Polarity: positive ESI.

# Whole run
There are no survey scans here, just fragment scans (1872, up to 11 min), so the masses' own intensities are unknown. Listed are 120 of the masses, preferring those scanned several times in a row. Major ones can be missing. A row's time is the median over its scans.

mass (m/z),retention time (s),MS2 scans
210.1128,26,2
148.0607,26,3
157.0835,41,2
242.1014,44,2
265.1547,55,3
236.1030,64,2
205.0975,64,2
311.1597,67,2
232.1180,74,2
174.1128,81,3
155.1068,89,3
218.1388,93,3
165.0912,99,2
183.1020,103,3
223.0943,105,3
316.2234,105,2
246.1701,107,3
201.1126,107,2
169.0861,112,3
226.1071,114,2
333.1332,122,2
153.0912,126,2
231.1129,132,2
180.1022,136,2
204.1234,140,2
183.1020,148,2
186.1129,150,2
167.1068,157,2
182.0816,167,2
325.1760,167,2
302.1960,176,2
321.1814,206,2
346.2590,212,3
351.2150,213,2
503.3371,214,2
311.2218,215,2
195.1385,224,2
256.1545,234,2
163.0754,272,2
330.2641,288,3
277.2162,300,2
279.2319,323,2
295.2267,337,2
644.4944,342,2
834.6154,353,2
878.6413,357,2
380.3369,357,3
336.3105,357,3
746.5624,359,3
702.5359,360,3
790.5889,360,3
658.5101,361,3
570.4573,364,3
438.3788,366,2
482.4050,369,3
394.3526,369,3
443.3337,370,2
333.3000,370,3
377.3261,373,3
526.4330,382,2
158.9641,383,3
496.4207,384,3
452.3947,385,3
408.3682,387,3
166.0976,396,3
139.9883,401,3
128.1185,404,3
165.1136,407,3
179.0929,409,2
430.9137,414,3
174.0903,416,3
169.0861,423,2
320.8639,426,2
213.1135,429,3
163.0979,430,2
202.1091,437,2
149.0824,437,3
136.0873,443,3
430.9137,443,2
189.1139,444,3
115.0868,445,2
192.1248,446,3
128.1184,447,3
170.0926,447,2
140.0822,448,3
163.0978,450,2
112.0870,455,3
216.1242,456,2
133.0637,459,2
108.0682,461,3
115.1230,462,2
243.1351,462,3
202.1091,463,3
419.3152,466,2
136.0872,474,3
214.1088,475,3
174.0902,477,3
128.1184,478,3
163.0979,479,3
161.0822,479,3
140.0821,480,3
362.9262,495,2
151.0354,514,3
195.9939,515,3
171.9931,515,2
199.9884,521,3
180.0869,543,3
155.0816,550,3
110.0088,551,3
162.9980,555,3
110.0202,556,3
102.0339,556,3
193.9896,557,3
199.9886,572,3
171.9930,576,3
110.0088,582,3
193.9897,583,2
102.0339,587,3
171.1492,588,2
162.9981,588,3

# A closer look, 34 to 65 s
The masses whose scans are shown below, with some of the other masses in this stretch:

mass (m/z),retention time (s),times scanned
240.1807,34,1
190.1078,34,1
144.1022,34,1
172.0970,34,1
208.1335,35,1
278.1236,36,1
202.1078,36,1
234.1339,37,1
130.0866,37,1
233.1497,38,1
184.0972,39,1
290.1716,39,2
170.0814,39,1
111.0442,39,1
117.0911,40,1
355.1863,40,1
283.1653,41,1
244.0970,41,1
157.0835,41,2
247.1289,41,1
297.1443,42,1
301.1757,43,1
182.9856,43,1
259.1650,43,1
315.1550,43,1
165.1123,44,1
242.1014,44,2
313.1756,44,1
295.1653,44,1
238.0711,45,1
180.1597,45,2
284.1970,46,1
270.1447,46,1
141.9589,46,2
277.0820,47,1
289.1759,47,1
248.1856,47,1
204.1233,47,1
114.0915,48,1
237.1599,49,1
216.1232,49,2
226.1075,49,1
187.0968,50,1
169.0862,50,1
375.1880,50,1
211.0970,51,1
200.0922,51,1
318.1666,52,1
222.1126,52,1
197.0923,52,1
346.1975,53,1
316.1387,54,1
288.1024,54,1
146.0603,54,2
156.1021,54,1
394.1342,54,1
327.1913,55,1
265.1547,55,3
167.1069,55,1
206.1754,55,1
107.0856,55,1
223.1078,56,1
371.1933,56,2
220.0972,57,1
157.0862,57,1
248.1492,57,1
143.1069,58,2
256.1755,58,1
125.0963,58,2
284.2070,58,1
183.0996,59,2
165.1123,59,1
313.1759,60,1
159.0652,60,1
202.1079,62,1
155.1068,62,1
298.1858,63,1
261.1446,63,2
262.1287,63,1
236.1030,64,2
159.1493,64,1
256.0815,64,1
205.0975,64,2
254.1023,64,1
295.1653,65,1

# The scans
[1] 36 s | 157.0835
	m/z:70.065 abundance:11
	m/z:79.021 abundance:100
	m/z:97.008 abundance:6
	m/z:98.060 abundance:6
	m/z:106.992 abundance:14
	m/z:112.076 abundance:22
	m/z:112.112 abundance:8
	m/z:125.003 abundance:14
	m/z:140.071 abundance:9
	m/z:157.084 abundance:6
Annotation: By mass alone: 112.076 C6H10NO+, 98.060 C5H8NO+.

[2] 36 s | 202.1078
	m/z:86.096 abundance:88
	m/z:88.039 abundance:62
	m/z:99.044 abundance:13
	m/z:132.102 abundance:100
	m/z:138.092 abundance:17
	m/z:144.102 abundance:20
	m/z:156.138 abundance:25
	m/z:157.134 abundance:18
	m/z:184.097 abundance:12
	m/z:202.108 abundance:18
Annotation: C9H16NO4+; most likely C9H15NO4 as [M+H]+. No structure assigned. Confidence 0.84.
Chance of each structure for C9H15NO4 [M+H]+:
- 11% 4-(4-oxopentanoylamino)butanoic acid, CC(=O)CCC(=O)NCCCC(=O)O
- 89% none of these
Peaks:
- m/z 86.096 C5H12N+
- m/z 88.039 C3H6NO2+
- m/z 99.044 C5H7O2+
- m/z 132.102 C6H14NO2+
- m/z 138.092 C8H12NO+
- m/z 144.102 C7H14NO2+
- m/z 184.097 C9H14NO3+
- m/z 202.108 precursor

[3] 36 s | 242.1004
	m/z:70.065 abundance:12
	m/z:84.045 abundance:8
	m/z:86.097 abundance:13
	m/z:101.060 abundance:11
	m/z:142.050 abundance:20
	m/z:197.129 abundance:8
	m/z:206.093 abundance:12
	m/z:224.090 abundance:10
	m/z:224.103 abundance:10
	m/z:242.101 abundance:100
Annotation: Tentatively pantothenic acid, CC(C)(CO)C(O)C(=O)NCCC(=O)O (C9H17NO5, [M+Na]+). A better scan would help confirm this. Confidence 0.53.
Chance of each structure for C9H17NO5 [M+Na]+:
- 53% pantothenic acid, CC(C)(CO)C(O)C(=O)NCCC(=O)O
- 47% none of these
Peaks:
- m/z 70.065 C4H8N+
- m/z 84.045 C4H6NO+
- m/z 86.097 C5H12N+
- m/z 101.060 C5H9O2+
- m/z 142.050 C6H8NO3+
- m/z 224.090 C9H15NNaO4+
- m/z 242.101 precursor

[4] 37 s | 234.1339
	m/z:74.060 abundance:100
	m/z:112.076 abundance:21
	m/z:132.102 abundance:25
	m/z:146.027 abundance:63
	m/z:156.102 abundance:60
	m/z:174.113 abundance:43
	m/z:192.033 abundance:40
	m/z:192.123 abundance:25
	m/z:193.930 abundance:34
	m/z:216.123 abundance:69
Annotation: C10H20NO5+; most likely C10H19NO5 as [M+H]+. No structure assigned. Confidence 0.89.
Peaks:
- m/z 74.060 C3H8NO+
- m/z 112.076 C6H10NO+
- m/z 132.102 C6H14NO2+
- m/z 156.102 C8H14NO2+
- m/z 174.113 C8H16NO3+
- m/z 192.123 C8H18NO4+
- m/z 216.123 C10H18NO4+

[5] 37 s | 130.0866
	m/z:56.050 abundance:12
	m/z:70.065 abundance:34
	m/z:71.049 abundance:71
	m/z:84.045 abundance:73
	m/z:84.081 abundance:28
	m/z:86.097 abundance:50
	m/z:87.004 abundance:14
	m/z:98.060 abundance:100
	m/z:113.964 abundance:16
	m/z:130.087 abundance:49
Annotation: C6H12NO2+; most likely C6H11NO2 as [M+H]+. No structure assigned. Confidence 0.74.
Peaks:
- m/z 56.050 C3H6N+
- m/z 70.065 C4H8N+
- m/z 71.049 C4H7O+
- m/z 84.045 C4H6NO+
- m/z 84.081 C5H10N+
- m/z 86.097 C5H12N+
- m/z 98.060 C5H8NO+
- m/z 130.087 precursor

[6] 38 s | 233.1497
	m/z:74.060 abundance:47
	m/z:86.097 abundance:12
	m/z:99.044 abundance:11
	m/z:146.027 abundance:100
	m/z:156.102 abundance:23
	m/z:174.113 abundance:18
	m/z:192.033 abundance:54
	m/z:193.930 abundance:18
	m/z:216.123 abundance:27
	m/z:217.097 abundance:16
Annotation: Composition C10H21N2O4+; not identified further. A better scan would help confirm this. Some main peaks are unassigned, so the spectrum may be mixed.

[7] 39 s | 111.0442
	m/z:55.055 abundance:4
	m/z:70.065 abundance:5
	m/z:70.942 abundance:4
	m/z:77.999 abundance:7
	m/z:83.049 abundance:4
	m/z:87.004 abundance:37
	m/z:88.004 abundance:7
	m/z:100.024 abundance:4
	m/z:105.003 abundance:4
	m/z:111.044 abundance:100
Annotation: Mass differences fit CO to 83.049. By mass alone: 83.049 C5H7O+, 55.055 C4H7+.

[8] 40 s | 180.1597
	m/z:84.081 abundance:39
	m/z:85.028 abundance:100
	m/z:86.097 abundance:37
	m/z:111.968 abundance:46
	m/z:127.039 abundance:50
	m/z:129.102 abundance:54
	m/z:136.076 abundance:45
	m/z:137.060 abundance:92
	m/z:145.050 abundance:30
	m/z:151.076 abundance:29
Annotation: Unassigned.

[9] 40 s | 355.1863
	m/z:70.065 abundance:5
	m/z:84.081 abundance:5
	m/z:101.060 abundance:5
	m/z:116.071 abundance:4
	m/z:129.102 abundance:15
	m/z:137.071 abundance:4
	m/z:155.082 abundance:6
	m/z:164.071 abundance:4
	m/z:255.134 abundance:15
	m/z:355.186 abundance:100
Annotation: Tentative composition C17H27N2O6+. A better scan would help confirm this. Confidence 0.79.
Peaks:
- m/z 70.065 C4H8N+
- m/z 84.081 C5H10N+
- m/z 101.060 C5H9O2+
- m/z 116.071 C5H10NO2+
- m/z 129.102 C6H13N2O+
- m/z 137.071 C7H9N2O+
- m/z 155.082 C7H11N2O2+
- m/z 164.071 C9H10NO2+
- m/z 255.134 C12H19N2O4+
- m/z 355.186 precursor

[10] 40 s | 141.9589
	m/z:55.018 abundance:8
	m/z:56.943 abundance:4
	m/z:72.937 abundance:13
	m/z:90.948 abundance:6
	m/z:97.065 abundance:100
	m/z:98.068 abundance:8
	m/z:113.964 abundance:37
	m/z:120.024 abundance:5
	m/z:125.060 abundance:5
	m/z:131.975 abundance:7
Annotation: Likely iron adduct ion: FeC3H4NO2+. Confidence 0.97.

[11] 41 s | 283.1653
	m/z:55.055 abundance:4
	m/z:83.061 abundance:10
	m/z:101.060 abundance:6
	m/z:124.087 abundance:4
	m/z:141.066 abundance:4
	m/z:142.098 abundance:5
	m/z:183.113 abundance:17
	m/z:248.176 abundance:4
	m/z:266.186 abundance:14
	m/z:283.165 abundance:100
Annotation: Tentative composition C14H23N2O4+. A better scan would help confirm this. Confidence 0.82.
Peaks:
- m/z 55.055 C4H7+
- m/z 83.061 C4H7N2+
- m/z 101.060 C5H9O2+
- m/z 141.066 C6H9N2O2+
- m/z 183.113 C9H15N2O2+
- m/z 283.165 precursor

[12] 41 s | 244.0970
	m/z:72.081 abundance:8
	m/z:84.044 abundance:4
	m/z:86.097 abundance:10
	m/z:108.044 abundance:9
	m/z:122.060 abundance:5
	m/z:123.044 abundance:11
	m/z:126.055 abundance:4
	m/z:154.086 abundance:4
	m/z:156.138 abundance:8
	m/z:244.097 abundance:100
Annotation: Composition C14H14NO3+; not identified further. A better scan would help confirm this.

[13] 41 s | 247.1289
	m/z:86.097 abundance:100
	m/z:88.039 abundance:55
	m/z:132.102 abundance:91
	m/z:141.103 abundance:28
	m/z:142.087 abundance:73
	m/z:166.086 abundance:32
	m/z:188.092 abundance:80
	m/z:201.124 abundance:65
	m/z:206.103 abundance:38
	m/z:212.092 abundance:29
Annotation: Composition C10H19N2O5+; not identified further. Confidence 1.00.
Peaks:
- m/z 86.097 C5H12N+
- m/z 88.039 C3H6NO2+
- m/z 132.102 C6H14NO2+
- m/z 141.103 C7H13N2O+
- m/z 142.087 C7H12NO2+
- m/z 166.086 C9H12NO2+
- m/z 188.092 C8H14NO4+
- m/z 201.124 C9H17N2O3+
- m/z 206.103 C8H16NO5+
- m/z 212.092 C10H14NO4+

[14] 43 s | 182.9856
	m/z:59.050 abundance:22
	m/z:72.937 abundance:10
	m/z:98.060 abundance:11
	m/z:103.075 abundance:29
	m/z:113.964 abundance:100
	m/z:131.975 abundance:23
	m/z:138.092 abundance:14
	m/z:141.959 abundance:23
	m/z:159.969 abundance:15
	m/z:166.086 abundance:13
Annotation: Likely iron adduct ion: FeC5H7N2O2+. A better scan would help confirm this. Confidence 0.92.

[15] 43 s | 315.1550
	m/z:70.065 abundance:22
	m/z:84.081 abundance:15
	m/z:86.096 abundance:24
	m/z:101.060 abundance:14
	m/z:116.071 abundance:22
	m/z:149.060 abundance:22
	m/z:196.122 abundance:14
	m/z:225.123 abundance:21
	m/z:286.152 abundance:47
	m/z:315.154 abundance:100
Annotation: Tentative composition C14H23N2O6+. A better scan would help confirm this. Confidence 0.81.
Peaks:
- m/z 70.065 C4H8N+
- m/z 84.081 C5H10N+
- m/z 86.096 C5H12N+
- m/z 101.060 C5H9O2+
- m/z 116.071 C5H10NO2+
- m/z 149.060 C9H9O2+
- m/z 196.122 C10H16N2O2+•
- m/z 225.123 C11H17N2O3+
- m/z 286.152 C13H22N2O5+•
- m/z 315.154 precursor

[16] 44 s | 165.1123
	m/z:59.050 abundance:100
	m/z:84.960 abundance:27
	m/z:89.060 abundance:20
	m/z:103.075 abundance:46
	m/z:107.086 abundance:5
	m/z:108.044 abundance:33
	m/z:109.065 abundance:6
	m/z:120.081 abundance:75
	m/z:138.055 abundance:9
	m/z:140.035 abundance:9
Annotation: By mass alone: 120.081 C8H10N+, 103.075 C5H11O2+, 89.060 C4H9O2+, 59.050 C3H7O+.

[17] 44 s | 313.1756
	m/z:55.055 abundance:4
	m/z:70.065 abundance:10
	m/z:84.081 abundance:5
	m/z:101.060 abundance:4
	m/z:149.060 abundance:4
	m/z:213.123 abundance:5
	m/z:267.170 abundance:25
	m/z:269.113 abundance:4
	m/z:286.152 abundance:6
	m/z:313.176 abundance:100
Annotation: C15H25N2O5+; most likely C15H24N2O5 as [M+H]+. No structure assigned. Confidence 0.75.
Peaks:
- m/z 55.055 C4H7+
- m/z 70.065 C4H8N+
- m/z 84.081 C5H10N+
- m/z 101.060 C5H9O2+
- m/z 149.060 C9H9O2+
- m/z 213.123 C10H17N2O3+
- m/z 267.170 C14H23N2O3+
- m/z 269.113 C12H17N2O5+
- m/z 286.152 C13H22N2O5+•
- m/z 313.176 precursor

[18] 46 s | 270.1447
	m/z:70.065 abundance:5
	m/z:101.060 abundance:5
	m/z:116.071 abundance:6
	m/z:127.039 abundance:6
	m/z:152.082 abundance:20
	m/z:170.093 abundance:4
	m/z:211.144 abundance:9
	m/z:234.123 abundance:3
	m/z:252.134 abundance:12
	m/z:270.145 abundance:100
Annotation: Tentative composition C12H20N3O4+. Confidence 0.77.
Peaks:
- m/z 70.065 C4H8N+
- m/z 101.060 C5H9O2+
- m/z 116.071 C5H10NO2+
- m/z 127.039 C6H7O3+
- m/z 152.082 C7H10N3O+
- m/z 170.093 C7H12N3O2+
- m/z 211.144 C11H19N2O2+
- m/z 234.123 C12H16N3O2+
- m/z 252.134 C12H18N3O3+
- m/z 270.145 precursor

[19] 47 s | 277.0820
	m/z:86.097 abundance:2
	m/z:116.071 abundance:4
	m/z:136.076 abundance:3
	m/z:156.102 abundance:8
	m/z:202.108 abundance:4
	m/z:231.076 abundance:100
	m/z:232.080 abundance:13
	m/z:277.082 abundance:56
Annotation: Tentative composition C13H13N2O5+. A better scan would help confirm this. Confidence 0.78.
Peaks:
- m/z 231.076 C12H11N2O3+
- m/z 277.082 precursor

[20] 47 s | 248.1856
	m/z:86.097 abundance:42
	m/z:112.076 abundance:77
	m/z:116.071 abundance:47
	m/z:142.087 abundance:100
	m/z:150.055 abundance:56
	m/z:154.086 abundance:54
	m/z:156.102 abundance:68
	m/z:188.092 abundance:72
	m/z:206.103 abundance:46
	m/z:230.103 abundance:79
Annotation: Tentative composition C12H26NO4+. A better scan would help confirm this.

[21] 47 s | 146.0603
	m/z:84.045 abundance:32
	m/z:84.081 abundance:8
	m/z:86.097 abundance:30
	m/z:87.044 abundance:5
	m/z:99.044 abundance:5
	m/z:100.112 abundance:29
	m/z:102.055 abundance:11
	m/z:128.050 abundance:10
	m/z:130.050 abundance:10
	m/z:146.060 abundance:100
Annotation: Tentative composition C9H8NO+. A better scan would help confirm this.

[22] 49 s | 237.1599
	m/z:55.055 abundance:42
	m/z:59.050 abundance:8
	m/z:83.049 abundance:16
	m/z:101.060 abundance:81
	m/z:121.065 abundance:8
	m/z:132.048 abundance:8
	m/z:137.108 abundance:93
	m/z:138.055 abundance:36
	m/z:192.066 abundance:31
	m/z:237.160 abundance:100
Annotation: Tentative composition C13H21N2O2+. Confidence 0.75.
Peaks:
- m/z 55.055 C4H7+
- m/z 59.050 C3H7O+
- m/z 83.049 C5H7O+
- m/z 101.060 C5H9O2+
- m/z 121.065 C8H9O+
- m/z 137.108 C8H13N2+
- m/z 138.055 C7H8NO2+
- m/z 237.160 precursor

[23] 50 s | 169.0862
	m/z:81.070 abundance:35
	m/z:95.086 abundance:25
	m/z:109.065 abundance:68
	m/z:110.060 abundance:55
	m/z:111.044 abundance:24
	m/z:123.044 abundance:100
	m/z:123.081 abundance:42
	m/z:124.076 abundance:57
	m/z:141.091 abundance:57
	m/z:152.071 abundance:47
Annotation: C9H13O3+; most likely C9H12O3 as [M+H]+. No structure assigned. Confidence 0.80.
Peaks:
- m/z 81.070 C6H9+
- m/z 95.086 C7H11+
- m/z 109.065 C7H9O+
- m/z 111.044 C6H7O2+
- m/z 123.044 C7H7O2+
- m/z 123.081 C8H11O+
- m/z 141.091 C8H13O2+

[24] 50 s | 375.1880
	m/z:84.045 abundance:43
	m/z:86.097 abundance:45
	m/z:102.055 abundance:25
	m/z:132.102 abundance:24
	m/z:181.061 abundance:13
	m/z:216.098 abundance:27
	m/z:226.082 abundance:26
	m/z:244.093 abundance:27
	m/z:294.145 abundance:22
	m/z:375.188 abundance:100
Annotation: Tentatively Asn-Glu-Ile, CCC(C)C(NC(=O)C(CCC(=O)O)NC(=O)C(N)CC(N)=O)C(=O)O or a related isomer (C15H26N4O7, [M+H]+). Confidence 0.52. Likely class: Polypeptides.
Chance of each structure for C15H26N4O7 [M+H]+:
- 34% Asn-Glu-Ile, CCC(C)C(NC(=O)C(CCC(=O)O)NC(=O)C(N)CC(N)=O)C(=O)O
- 3% Asn-Glu-Leu, CC(C)CC(NC(=O)C(CCC(=O)O)NC(=O)C(N)CC(N)=O)C(=O)O
- 63% none of these
Peaks:
- m/z 84.045 C4H6NO+
- m/z 86.097 C5H12N+
- m/z 102.055 C4H8NO2+
- m/z 132.102 C6H14NO2+
- m/z 181.061 C8H9N2O3+
- m/z 216.098 C8H14N3O4+
- m/z 226.082 C9H12N3O4+
- m/z 244.093 C9H14N3O5+
- m/z 294.145 C14H20N3O4+
- m/z 375.188 precursor

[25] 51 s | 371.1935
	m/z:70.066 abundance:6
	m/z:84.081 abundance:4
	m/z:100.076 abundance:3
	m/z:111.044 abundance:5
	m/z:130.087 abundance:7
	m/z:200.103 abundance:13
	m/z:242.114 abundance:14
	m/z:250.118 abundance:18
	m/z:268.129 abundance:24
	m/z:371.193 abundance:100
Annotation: By mass alone: 130.087 C6H12NO2+, 111.044 C6H7O2+, 100.076 C5H10NO+, 84.081 C5H10N+, 70.066 C4H8N+. Ranked ion formulas (unconfirmed): C16H27N4O6+ 0.10.

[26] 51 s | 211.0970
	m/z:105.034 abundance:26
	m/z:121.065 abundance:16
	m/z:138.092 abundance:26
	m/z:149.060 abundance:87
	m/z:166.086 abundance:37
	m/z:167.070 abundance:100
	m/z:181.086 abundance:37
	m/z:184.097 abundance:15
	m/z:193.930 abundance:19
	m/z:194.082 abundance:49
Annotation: C11H15O4+; most likely C11H14O4 as [M+H]+. No structure assigned. Confidence 0.76.
Peaks:
- m/z 105.034 C7H5O+
- m/z 121.065 C8H9O+
- m/z 149.060 C9H9O2+
- m/z 167.070 C9H11O3+
- m/z 181.086 C10H13O3+

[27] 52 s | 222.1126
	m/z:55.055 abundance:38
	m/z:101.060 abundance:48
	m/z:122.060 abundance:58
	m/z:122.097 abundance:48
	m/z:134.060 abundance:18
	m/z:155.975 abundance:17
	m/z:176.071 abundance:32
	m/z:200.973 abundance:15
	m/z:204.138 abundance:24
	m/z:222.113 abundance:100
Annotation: C12H16NO3+; most likely C12H15NO3 as [M+H]+. No structure assigned. Confidence 0.82.
Peaks:
- m/z 55.055 C4H7+
- m/z 101.060 C5H9O2+
- m/z 122.060 C7H8NO+
- m/z 122.097 C8H12N+
- m/z 134.060 C8H8NO+
- m/z 176.071 C10H10NO2+
- m/z 222.113 precursor

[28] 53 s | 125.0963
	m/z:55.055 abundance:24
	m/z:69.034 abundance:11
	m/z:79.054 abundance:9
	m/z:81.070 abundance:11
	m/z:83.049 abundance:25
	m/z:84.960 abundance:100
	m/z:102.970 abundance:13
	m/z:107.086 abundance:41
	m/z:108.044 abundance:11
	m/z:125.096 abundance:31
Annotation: C8H13O+; most likely C8H12O as [M+H]+. No structure assigned.

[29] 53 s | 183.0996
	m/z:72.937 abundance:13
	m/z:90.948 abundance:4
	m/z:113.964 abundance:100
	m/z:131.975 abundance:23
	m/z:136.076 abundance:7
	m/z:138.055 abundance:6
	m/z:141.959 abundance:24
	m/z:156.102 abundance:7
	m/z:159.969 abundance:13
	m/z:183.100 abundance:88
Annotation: Reads as inorganic or metal-containing ion. Confidence 0.80.

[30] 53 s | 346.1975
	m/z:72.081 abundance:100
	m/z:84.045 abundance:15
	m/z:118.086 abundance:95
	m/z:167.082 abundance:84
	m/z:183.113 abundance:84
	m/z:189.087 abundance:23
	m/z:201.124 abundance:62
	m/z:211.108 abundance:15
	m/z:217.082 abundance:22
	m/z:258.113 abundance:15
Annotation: Tentatively Glu-Val-Val, CC(C)C(NC(=O)C(NC(=O)C(N)CCC(=O)O)C(C)C)C(=O)O or a related isomer (C15H27N3O6, [M+H]+). Confidence 0.52.
Chance of each structure for C15H27N3O6 [M+H]+:
- 41% Glu-Val-Val, CC(C)C(NC(=O)C(NC(=O)C(N)CCC(=O)O)C(C)C)C(=O)O
- 59% none of these
Peaks:
- m/z 72.081 C4H10N+
- m/z 84.045 C4H6NO+
- m/z 118.086 C5H12NO2+
- m/z 167.082 C8H11N2O2+
- m/z 183.113 C9H15N2O2+
- m/z 189.087 C7H13N2O4+
- m/z 201.124 C9H17N2O3+
- m/z 211.108 C10H15N2O3+
- m/z 217.082 C8H13N2O5+

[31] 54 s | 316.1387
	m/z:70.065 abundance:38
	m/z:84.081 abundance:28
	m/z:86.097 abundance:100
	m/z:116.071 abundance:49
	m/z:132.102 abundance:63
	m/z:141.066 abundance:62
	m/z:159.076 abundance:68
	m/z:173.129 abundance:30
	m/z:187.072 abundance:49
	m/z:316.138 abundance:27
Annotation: Tentative composition C14H22NO7+. A better scan would help confirm this. Confidence 0.73.
Peaks:
- m/z 70.065 C4H8N+
- m/z 84.081 C5H10N+
- m/z 86.097 C5H12N+
- m/z 116.071 C5H10NO2+
- m/z 132.102 C6H14NO2+
- m/z 316.138 precursor

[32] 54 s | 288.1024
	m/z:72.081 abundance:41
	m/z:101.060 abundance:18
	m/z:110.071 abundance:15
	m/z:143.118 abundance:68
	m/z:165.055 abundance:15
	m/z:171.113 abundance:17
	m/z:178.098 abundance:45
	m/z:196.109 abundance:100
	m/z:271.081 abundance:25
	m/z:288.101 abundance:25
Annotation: By mass alone: 171.113 C8H15N2O2+, 143.118 C7H15N2O+, 110.071 C5H8N3+, 101.060 C5H9O2+, 72.081 C4H10N+.

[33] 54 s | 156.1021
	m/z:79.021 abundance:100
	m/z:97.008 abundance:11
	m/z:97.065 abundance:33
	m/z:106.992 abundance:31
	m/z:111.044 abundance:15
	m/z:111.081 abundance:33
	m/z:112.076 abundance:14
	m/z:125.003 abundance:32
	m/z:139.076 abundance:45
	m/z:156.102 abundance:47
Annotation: Composition C8H14NO2+; not identified further.

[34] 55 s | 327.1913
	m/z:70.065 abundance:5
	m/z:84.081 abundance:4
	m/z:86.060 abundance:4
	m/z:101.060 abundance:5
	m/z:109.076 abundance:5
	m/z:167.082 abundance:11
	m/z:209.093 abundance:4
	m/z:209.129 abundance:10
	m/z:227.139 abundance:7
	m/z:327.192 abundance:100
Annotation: C16H27N2O5+; most likely C16H26N2O5 as [M+H]+. No structure assigned. Confidence 0.79.
Chance of each structure for C16H26N2O5 [M+H]+:
- 43% CC(C)(C)OC(=O)N1CCCC(C(=O)N2CCCC2C(=O)O)C1
- 57% none of these
Peaks:
- m/z 70.065 C4H8N+
- m/z 84.081 C5H10N+
- m/z 86.060 C4H8NO+
- m/z 101.060 C5H9O2+
- m/z 109.076 C6H9N2+
- m/z 167.082 C8H11N2O2+
- m/z 209.093 C10H13N2O3+
- m/z 209.129 C11H17N2O2+
- m/z 227.139 C11H19N2O3+
- m/z 327.192 precursor

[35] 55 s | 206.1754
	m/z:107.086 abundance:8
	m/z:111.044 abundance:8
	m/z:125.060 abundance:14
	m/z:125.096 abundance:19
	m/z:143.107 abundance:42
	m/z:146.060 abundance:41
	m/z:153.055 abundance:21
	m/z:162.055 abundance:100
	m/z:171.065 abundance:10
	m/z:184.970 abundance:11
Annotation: C10H24NO3+; most likely C10H20O3 as [M+NH4]+. No structure assigned. Some main peaks are unassigned, so the spectrum may be mixed.

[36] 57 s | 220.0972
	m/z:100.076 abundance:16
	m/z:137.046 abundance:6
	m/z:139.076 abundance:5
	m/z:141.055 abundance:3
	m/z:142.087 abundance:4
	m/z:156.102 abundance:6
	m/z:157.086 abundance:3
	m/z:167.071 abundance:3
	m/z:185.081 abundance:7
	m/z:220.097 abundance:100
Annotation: Composition C12H14NO3+; not identified further. A better scan would help confirm this. Confidence 0.98.
Peaks:
- m/z 100.076 C5H10NO+
- m/z 139.076 C8H11O2+
- m/z 141.055 C7H9O3+
- m/z 167.071 C9H11O3+
- m/z 220.097 precursor

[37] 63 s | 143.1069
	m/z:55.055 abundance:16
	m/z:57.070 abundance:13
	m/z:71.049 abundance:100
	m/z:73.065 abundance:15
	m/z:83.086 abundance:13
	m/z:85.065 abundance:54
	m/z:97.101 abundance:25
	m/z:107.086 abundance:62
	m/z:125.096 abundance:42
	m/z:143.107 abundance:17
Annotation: Composition C8H15O2+; not identified further. Confidence 1.00.
Peaks:
- m/z 55.055 C4H7+
- m/z 57.070 C4H9+
- m/z 71.049 C4H7O+
- m/z 73.065 C4H9O+
- m/z 83.086 C6H11+
- m/z 85.065 C5H9O+
- m/z 97.101 C7H13+
- m/z 107.086 C8H11+
- m/z 125.096 C8H13O+
- m/z 143.107 precursor

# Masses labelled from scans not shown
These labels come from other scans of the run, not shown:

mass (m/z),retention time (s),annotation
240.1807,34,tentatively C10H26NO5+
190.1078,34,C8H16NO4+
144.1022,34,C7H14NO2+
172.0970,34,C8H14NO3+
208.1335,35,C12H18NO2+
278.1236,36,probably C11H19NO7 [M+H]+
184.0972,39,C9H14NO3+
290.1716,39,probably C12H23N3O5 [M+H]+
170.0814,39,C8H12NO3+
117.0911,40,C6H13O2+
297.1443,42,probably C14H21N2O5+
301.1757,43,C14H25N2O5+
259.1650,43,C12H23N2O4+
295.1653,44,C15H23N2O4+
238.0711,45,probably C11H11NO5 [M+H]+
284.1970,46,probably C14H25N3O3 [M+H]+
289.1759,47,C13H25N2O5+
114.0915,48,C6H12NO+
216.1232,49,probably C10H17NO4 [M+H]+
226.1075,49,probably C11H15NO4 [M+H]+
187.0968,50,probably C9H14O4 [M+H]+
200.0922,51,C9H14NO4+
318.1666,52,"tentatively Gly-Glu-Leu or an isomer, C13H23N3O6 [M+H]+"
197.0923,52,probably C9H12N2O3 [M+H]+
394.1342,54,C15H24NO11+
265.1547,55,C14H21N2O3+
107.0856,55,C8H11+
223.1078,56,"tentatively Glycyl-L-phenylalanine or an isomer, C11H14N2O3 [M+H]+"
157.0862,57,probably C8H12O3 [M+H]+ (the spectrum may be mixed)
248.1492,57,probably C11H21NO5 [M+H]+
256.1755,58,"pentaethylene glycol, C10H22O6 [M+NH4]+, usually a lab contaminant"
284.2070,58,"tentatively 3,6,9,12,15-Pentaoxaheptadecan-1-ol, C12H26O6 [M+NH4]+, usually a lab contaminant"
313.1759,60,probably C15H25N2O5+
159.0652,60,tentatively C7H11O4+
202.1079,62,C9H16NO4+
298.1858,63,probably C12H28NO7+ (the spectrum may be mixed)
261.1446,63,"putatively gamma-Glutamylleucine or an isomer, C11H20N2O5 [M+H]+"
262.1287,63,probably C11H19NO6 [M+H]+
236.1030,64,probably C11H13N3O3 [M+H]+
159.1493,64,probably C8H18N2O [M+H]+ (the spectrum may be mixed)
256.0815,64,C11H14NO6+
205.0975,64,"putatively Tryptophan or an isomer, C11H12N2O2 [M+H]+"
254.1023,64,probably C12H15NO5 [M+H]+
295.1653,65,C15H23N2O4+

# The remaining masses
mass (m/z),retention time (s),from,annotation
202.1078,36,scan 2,probably C9H15NO4 [M+H]+
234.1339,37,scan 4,probably C10H19NO5 [M+H]+
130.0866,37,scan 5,probably C6H11NO2 [M+H]+
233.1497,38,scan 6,probably C10H21N2O4+ (the spectrum may be mixed)
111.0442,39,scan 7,unassigned
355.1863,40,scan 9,tentatively C17H27N2O6+
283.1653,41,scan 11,tentatively C14H23N2O4+
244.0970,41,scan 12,probably C14H14NO3+
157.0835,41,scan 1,unassigned
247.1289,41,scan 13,C10H19N2O5+
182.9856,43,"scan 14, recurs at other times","probably an iron adduct ion (perhaps background, or a peak's tail)"
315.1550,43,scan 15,tentatively C14H23N2O6+
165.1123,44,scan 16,unassigned
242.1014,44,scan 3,"tentatively pantothenic acid, C9H17NO5 [M+Na]+"
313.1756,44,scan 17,probably C15H24N2O5 [M+H]+
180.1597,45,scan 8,unassigned
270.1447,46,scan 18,tentatively C12H20N3O4+
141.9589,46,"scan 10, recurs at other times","probably an iron adduct ion (perhaps background, or a peak's tail)"
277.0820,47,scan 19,tentatively C13H13N2O5+
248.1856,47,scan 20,tentatively C12H26NO4+
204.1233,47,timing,probably [M+NH4]+ of the molecule that gives 187.0968 (C9H14O4)
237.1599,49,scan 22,tentatively C13H21N2O2+
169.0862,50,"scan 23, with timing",probably [M+H-H2O]+ of the molecule that gives 187.0968 (C9H14O4)
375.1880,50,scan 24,"tentatively Asn-Glu-Ile or an isomer, C15H26N4O7 [M+H]+"
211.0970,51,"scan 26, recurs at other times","probably C11H14O4 [M+H]+ (perhaps background, or a peak's tail)"
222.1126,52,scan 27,probably C12H15NO3 [M+H]+
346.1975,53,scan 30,"tentatively Glu-Val-Val or an isomer, C15H27N3O6 [M+H]+"
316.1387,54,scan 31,tentatively C14H22NO7+
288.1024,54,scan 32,unassigned
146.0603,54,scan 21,tentatively C9H8NO+
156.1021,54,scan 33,probably C8H14NO2+
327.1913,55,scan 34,probably C16H26N2O5 [M+H]+
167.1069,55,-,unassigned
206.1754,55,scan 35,probably C10H20O3 [M+NH4]+ (the spectrum may be mixed)
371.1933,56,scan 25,unassigned
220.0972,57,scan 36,probably C12H14NO3+
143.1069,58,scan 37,C8H15O2+
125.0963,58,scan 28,probably C8H12O [M+H]+
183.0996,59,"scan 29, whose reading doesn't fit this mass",unassigned
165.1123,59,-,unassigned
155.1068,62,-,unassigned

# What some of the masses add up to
- At 50 s, 3 masses probably come from one molecule, C9H14O4: 187.0968 [M+H]+, 204.1233 [M+NH4]+ and 169.0862 [M+H-H2O]+.